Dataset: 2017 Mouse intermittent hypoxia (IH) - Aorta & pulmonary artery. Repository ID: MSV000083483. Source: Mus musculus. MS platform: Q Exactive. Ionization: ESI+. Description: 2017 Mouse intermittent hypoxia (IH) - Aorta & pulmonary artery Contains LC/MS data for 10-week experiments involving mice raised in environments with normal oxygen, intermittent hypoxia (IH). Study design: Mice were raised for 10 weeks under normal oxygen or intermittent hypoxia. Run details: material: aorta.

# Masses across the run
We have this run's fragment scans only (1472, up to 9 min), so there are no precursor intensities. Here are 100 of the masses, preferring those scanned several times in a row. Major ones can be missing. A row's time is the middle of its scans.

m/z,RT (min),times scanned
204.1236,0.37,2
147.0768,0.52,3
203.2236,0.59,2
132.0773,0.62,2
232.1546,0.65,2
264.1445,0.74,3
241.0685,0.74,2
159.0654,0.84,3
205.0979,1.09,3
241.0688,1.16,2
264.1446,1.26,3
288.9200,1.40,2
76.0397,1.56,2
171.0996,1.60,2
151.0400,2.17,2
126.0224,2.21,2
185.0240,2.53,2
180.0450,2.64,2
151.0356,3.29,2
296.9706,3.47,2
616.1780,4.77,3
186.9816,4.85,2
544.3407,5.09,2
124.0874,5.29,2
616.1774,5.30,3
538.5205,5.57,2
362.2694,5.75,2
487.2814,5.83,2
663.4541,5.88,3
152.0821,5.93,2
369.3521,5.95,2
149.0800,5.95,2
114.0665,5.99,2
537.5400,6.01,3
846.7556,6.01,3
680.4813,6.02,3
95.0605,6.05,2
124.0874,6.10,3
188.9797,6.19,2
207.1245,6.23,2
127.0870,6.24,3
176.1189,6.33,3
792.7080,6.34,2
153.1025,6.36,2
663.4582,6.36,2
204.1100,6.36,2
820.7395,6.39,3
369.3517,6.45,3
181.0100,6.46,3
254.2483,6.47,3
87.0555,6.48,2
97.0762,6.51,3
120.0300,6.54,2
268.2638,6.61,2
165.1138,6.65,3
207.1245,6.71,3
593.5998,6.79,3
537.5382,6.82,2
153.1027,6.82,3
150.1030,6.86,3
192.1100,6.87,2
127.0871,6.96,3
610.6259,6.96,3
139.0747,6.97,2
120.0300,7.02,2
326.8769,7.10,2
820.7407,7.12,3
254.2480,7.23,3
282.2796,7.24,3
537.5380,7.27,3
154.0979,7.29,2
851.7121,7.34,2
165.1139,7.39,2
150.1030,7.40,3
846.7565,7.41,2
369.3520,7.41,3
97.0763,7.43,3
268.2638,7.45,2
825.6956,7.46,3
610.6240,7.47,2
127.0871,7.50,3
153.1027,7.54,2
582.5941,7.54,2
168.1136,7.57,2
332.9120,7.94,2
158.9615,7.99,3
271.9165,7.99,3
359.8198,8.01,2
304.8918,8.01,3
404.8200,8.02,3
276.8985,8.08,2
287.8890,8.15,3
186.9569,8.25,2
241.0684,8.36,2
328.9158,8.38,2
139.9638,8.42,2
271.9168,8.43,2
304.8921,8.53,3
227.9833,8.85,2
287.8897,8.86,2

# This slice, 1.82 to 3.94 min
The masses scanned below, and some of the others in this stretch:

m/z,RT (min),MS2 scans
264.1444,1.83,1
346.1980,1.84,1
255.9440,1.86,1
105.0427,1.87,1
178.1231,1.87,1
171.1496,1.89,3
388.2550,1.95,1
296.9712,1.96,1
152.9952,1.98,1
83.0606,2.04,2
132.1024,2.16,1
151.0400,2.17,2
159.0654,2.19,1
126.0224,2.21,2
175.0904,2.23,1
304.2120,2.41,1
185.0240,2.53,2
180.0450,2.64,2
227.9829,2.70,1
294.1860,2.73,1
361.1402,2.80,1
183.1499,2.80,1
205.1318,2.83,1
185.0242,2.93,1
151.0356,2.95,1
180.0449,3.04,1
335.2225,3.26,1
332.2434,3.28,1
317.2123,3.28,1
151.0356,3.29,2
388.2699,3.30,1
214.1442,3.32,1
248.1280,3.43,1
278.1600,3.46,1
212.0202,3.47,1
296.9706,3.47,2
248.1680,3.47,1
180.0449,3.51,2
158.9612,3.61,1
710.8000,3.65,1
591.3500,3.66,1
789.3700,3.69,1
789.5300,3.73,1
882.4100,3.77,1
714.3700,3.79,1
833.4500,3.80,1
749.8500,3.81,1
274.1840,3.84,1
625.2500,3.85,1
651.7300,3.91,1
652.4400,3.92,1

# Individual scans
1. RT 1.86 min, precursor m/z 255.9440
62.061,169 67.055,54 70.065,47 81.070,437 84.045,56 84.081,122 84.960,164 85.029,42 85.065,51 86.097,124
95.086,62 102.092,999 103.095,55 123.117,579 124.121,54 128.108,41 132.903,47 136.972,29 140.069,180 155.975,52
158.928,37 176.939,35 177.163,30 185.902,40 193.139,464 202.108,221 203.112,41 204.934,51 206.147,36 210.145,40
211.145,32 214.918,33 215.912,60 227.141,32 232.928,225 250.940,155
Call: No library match. Formula: undetermined.

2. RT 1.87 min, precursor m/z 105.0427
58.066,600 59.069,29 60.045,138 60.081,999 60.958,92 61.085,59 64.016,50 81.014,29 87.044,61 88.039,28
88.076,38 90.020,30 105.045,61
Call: Tentative composition C4H6N2Na+. This ion alone may not settle the call.

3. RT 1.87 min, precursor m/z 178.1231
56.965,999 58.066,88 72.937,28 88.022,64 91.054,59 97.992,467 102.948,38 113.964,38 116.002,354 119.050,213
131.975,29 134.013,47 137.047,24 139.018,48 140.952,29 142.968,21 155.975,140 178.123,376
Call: Tentative composition C11H16NO+. The call may need more than this one scan. Much of the strong signal is not assigned to this ion.

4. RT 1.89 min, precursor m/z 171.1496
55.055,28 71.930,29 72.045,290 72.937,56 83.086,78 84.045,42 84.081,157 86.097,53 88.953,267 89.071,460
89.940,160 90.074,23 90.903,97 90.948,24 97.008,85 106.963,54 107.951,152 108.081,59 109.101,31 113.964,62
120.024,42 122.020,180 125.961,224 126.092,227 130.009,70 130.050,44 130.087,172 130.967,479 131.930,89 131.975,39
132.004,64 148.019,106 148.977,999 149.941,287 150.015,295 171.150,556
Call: Fragment formulas: 126.092 C7H12NO+, 108.081 C7H10N+, 89.071 C3H9N2O+, 84.081 C5H10N+, 83.086 C6H11+, 72.045 C3H6NO+. Ion formula C9H19N2O+; adduct and structure open. Much of the strong signal is not assigned to this ion.

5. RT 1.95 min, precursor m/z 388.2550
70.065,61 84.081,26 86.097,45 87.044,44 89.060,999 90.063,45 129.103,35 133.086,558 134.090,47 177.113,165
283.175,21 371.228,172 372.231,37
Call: [M+NH4]+ of C16H34O9, probably Octaethylene glycol, OCCOCCOCCOCCOCCOCCOCCOCCO. (p = 0.90).
Candidates for C16H34O9 [M+NH4]+, with the chance of each:
Octaethylene glycol, OCCOCCOCCOCCOCCOCCOCCOCCO (0.90)
something else (0.10)

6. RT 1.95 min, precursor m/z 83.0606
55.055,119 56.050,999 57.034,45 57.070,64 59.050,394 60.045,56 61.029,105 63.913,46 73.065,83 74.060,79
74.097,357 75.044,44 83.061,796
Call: Tentatively Fomepizole, Cc1cn[nH]c1 (C4H6N2, [M+H]+). (p = 0.63). Class: Azoles.
Candidates for C4H6N2 [M+H]+, with the chance of each:
Fomepizole, Cc1cn[nH]c1 (0.63)
4-methylimidazole, Cc1cnc[nH]1 (0.06)
something else (0.31)

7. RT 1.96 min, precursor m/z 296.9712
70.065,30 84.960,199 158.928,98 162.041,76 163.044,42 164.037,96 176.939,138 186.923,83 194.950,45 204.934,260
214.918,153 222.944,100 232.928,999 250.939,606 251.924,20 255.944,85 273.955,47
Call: Reads as inorganic or metal-containing ion. (p = 0.80)

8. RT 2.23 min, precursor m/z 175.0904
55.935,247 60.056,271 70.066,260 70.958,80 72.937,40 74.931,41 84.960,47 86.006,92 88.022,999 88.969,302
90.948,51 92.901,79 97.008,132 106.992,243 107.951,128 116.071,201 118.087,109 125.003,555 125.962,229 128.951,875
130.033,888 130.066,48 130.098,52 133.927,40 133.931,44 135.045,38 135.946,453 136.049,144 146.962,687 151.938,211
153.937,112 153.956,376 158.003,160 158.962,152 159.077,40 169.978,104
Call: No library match. Formula: undetermined. Neutral losses: C2H7N to 130.033. By mass alone: 70.066 C4H8N+. Often a marker: 70.066 (proline immonium); isomers are possible.

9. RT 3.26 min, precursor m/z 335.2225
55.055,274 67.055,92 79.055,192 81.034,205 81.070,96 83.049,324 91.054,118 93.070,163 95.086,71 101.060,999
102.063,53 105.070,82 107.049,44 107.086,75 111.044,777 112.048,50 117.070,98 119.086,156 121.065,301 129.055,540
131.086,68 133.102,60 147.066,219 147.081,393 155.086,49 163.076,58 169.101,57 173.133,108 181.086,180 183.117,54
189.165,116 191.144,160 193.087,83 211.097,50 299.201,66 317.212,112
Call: Ion formula C20H31O4+; adduct and structure open. (p = 1.00)

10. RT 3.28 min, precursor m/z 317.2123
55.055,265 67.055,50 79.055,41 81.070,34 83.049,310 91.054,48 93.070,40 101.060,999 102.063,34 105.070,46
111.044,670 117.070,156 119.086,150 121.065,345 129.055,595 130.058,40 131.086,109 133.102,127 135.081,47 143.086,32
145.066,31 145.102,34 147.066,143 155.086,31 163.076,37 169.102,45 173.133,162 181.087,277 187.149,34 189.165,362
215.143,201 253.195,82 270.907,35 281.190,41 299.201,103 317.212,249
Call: Ion formula C20H29O3+; adduct and structure open. (p = 1.00)

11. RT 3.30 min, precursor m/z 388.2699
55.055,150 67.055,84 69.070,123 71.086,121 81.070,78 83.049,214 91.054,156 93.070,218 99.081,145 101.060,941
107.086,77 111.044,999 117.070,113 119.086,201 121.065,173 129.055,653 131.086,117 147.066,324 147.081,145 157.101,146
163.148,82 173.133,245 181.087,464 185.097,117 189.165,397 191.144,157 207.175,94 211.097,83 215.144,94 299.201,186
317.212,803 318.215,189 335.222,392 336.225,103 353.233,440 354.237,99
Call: Assigned ions: 317.212 C20H29O3+, 129.055 C6H9O3+, 111.044 C6H7O2+, 101.060 C5H9O2+. Tentatively 6-keto-PGF1a, CCCCCC(O)C=CC1C(O)CC(O)C1CC(=O)CCCCC(=O)O (C20H34O6, [M+NH4]+). (p = 0.60).
Candidates for C20H34O6 [M+NH4]+, with the chance of each:
6-keto-PGF1a, CCCCCC(O)C=CC1C(O)CC(O)C1CC(=O)CCCCC(=O)O (0.60)
CCCCCC(O)C=CC1C(O)CC2OC(C(O)CCCC(=O)O)CC21 (0.05)
CCCCCC=CCC(O)C=CC(O)C1CC(O)C(CCCC(=O)O)O1 (0.04)
something else (0.31)

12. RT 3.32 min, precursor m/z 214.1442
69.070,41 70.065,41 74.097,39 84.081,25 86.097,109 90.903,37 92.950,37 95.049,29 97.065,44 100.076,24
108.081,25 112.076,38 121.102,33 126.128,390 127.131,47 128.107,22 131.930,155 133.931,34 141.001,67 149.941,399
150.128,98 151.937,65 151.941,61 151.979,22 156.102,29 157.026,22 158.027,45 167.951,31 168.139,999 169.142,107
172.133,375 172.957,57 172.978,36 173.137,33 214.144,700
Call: Assigned ions: 168.139 C10H18NO+, 126.128 C8H16N+. Likely formula C11H19NO3 ([M+H]+, ion C11H20NO3+). (p = 0.92). Class: Carboxylic acids and derivatives.
Candidates for C11H19NO3 [M+H]+, with the chance of each:
4-methyl-2-[[(Z)-4-oxopent-2-en-2-yl]amino]pentanoic acid, CC(=O)C=C(C)NC(CC(C)C)C(=O)O (0.29)
CCC(C)C(NC(C)=CC(C)=O)C(=O)O (in silico) (0.03)
something else (0.68)

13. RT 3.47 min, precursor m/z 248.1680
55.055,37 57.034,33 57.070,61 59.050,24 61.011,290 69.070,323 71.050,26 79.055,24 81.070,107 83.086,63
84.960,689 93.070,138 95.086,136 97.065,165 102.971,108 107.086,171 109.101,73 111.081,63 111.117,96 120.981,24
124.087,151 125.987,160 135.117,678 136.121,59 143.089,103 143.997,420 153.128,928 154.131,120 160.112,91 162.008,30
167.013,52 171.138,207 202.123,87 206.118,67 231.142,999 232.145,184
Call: Ion formula C12H26NO2S+; adduct and structure open. (p = 0.98)

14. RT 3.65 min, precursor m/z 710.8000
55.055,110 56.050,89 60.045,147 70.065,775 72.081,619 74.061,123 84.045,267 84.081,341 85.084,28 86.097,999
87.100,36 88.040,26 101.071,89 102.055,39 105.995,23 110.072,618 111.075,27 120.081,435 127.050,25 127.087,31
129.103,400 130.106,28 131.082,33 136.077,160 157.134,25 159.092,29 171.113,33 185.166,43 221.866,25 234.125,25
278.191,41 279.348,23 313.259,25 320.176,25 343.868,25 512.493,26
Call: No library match. Formula: undetermined. By mass alone: 120.081 C8H10N+, 110.072 C5H8N3+, 86.097 C5H12N+, 72.081 C4H10N+, 70.065 C4H8N+. Often a marker: 120.081 (phenylalanine immonium), 110.072 (histidine immonium), 86.097 (leucine or isoleucine immonium); isomers are possible.

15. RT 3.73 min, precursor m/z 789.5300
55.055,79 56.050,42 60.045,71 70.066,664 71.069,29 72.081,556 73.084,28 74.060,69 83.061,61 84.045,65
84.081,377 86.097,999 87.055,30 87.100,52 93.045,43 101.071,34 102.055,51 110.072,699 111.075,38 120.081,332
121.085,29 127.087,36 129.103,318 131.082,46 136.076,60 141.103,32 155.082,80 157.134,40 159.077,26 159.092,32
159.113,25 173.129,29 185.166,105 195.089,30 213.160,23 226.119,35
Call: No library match. Formula: undetermined. By mass alone: 110.072 C5H8N3+, 86.097 C5H12N+, 84.081 C5H10N+, 72.081 C4H10N+, 70.066 C4H8N+. Often a marker: 110.072 (histidine immonium), 86.097 (leucine or isoleucine immonium), 84.081 (lysine or pipecolate immonium); isomers are possible.

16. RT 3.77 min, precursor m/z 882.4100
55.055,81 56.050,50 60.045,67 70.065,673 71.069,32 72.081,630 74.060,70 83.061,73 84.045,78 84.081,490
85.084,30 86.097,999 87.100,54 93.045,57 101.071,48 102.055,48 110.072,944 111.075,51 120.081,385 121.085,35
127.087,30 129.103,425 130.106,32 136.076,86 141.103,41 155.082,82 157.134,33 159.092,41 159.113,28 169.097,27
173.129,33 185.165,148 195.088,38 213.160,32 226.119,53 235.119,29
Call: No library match. Formula: undetermined. By mass alone: 110.072 C5H8N3+, 86.097 C5H12N+, 84.081 C5H10N+, 72.081 C4H10N+, 70.065 C4H8N+. Often a marker: 110.072 (histidine immonium), 86.097 (leucine or isoleucine immonium), 84.081 (lysine or pipecolate immonium); isomers are possible.

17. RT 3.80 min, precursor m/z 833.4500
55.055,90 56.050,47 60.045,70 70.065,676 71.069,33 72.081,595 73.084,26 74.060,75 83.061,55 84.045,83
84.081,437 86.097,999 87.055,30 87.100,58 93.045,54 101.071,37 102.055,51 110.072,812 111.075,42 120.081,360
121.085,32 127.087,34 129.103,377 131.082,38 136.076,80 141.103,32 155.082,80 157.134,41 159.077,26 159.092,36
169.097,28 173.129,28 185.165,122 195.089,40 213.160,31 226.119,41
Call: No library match. Formula: undetermined. By mass alone: 110.072 C5H8N3+, 86.097 C5H12N+, 84.081 C5H10N+, 72.081 C4H10N+, 70.065 C4H8N+. Often a marker: 110.072 (histidine immonium), 86.097 (leucine or isoleucine immonium), 84.081 (lysine or pipecolate immonium); isomers are possible.

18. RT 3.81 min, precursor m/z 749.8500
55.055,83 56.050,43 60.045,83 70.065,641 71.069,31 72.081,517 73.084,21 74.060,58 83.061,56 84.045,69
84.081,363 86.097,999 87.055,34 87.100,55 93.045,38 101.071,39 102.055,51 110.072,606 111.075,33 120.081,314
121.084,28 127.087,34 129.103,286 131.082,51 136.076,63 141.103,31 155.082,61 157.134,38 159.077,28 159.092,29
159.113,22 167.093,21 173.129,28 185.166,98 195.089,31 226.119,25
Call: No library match. Formula: undetermined. By mass alone: 110.072 C5H8N3+, 86.097 C5H12N+, 84.081 C5H10N+, 72.081 C4H10N+, 70.065 C4H8N+. Often a marker: 110.072 (histidine immonium), 86.097 (leucine or isoleucine immonium), 84.081 (lysine or pipecolate immonium); isomers are possible.

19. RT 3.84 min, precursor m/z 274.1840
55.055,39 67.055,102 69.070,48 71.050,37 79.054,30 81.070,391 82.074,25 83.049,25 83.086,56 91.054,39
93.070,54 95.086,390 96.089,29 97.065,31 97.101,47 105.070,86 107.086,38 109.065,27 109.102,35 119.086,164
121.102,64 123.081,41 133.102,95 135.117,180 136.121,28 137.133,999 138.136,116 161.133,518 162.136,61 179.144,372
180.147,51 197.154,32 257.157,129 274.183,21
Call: Peaks explained: 161.133 C12H17+, 137.133 C10H17+, 95.086 C7H11+, 81.070 C6H9+. Ion formula C14H28NO2S+; adduct and structure open. (p = 0.96)

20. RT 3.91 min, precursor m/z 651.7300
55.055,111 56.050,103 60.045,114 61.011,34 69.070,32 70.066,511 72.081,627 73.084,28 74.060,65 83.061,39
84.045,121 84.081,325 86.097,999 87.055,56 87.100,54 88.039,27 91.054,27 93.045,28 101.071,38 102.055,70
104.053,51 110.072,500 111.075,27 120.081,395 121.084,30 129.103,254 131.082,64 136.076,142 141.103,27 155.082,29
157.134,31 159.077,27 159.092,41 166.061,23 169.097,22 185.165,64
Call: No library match. Formula: undetermined. By mass alone: 120.081 C8H10N+, 110.072 C5H8N3+, 86.097 C5H12N+, 72.081 C4H10N+, 70.066 C4H8N+. Often a marker: 120.081 (phenylalanine immonium), 110.072 (histidine immonium), 86.097 (leucine or isoleucine immonium); isomers are possible.

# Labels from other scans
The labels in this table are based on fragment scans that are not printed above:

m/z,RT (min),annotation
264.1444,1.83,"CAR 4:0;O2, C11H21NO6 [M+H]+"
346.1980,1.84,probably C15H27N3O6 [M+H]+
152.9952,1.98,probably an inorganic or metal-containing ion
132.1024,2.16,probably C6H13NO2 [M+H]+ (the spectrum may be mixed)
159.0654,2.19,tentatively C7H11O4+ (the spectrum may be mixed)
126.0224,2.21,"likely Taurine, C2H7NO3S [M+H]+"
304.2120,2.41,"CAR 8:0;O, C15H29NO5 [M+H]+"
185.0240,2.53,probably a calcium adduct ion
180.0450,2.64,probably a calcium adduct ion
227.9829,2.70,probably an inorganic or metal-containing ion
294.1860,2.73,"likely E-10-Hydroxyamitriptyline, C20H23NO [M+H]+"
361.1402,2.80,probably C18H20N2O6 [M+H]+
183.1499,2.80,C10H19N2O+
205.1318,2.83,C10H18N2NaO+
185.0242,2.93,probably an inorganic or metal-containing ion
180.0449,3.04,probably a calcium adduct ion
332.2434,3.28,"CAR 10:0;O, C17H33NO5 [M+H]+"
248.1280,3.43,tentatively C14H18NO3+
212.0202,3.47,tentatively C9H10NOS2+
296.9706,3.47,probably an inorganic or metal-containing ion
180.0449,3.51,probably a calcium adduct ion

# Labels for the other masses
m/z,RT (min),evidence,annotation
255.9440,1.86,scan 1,unknown
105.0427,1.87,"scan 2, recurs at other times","tentatively C4H6N2Na+ (perhaps background, or a peak's tail)"
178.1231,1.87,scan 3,tentatively C11H16NO+ (the spectrum may be mixed)
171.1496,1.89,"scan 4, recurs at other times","probably C9H19N2O+ (the spectrum may be mixed) (perhaps background, or a peak's tail)"
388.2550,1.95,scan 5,"likely Octaethylene glycol, C16H34O9 [M+NH4]+, usually a lab contaminant"
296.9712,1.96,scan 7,probably an inorganic or metal-containing ion
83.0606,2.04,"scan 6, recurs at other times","tentatively Fomepizole, C4H6N2 [M+H]+ (perhaps background, or a peak's tail)"
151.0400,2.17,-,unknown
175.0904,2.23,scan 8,unknown
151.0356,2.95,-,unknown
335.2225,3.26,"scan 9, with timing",probably [M+H-2H2O]+ of the molecule that gives 388.2699 (tentatively 6-keto-PGF1a)
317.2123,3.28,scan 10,C20H29O3+
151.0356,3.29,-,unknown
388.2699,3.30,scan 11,"tentatively 6-keto-PGF1a, C20H34O6 [M+NH4]+"
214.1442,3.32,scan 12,probably C11H19NO3 [M+H]+
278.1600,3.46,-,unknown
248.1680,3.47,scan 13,C12H26NO2S+
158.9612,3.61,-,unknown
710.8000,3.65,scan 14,unknown
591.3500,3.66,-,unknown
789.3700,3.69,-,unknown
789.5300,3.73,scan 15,unknown
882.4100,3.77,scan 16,unknown
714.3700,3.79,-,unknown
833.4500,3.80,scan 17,unknown
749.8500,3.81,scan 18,unknown
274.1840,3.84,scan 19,C14H28NO2S+
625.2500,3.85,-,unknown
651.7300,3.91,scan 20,unknown
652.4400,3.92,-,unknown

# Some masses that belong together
- At 3.30 min, 2 masses probably come from one molecule, tentatively 6-keto-PGF1a (C20H34O6): 388.2699 [M+NH4]+ and 335.2225 [M+H-2H2O]+.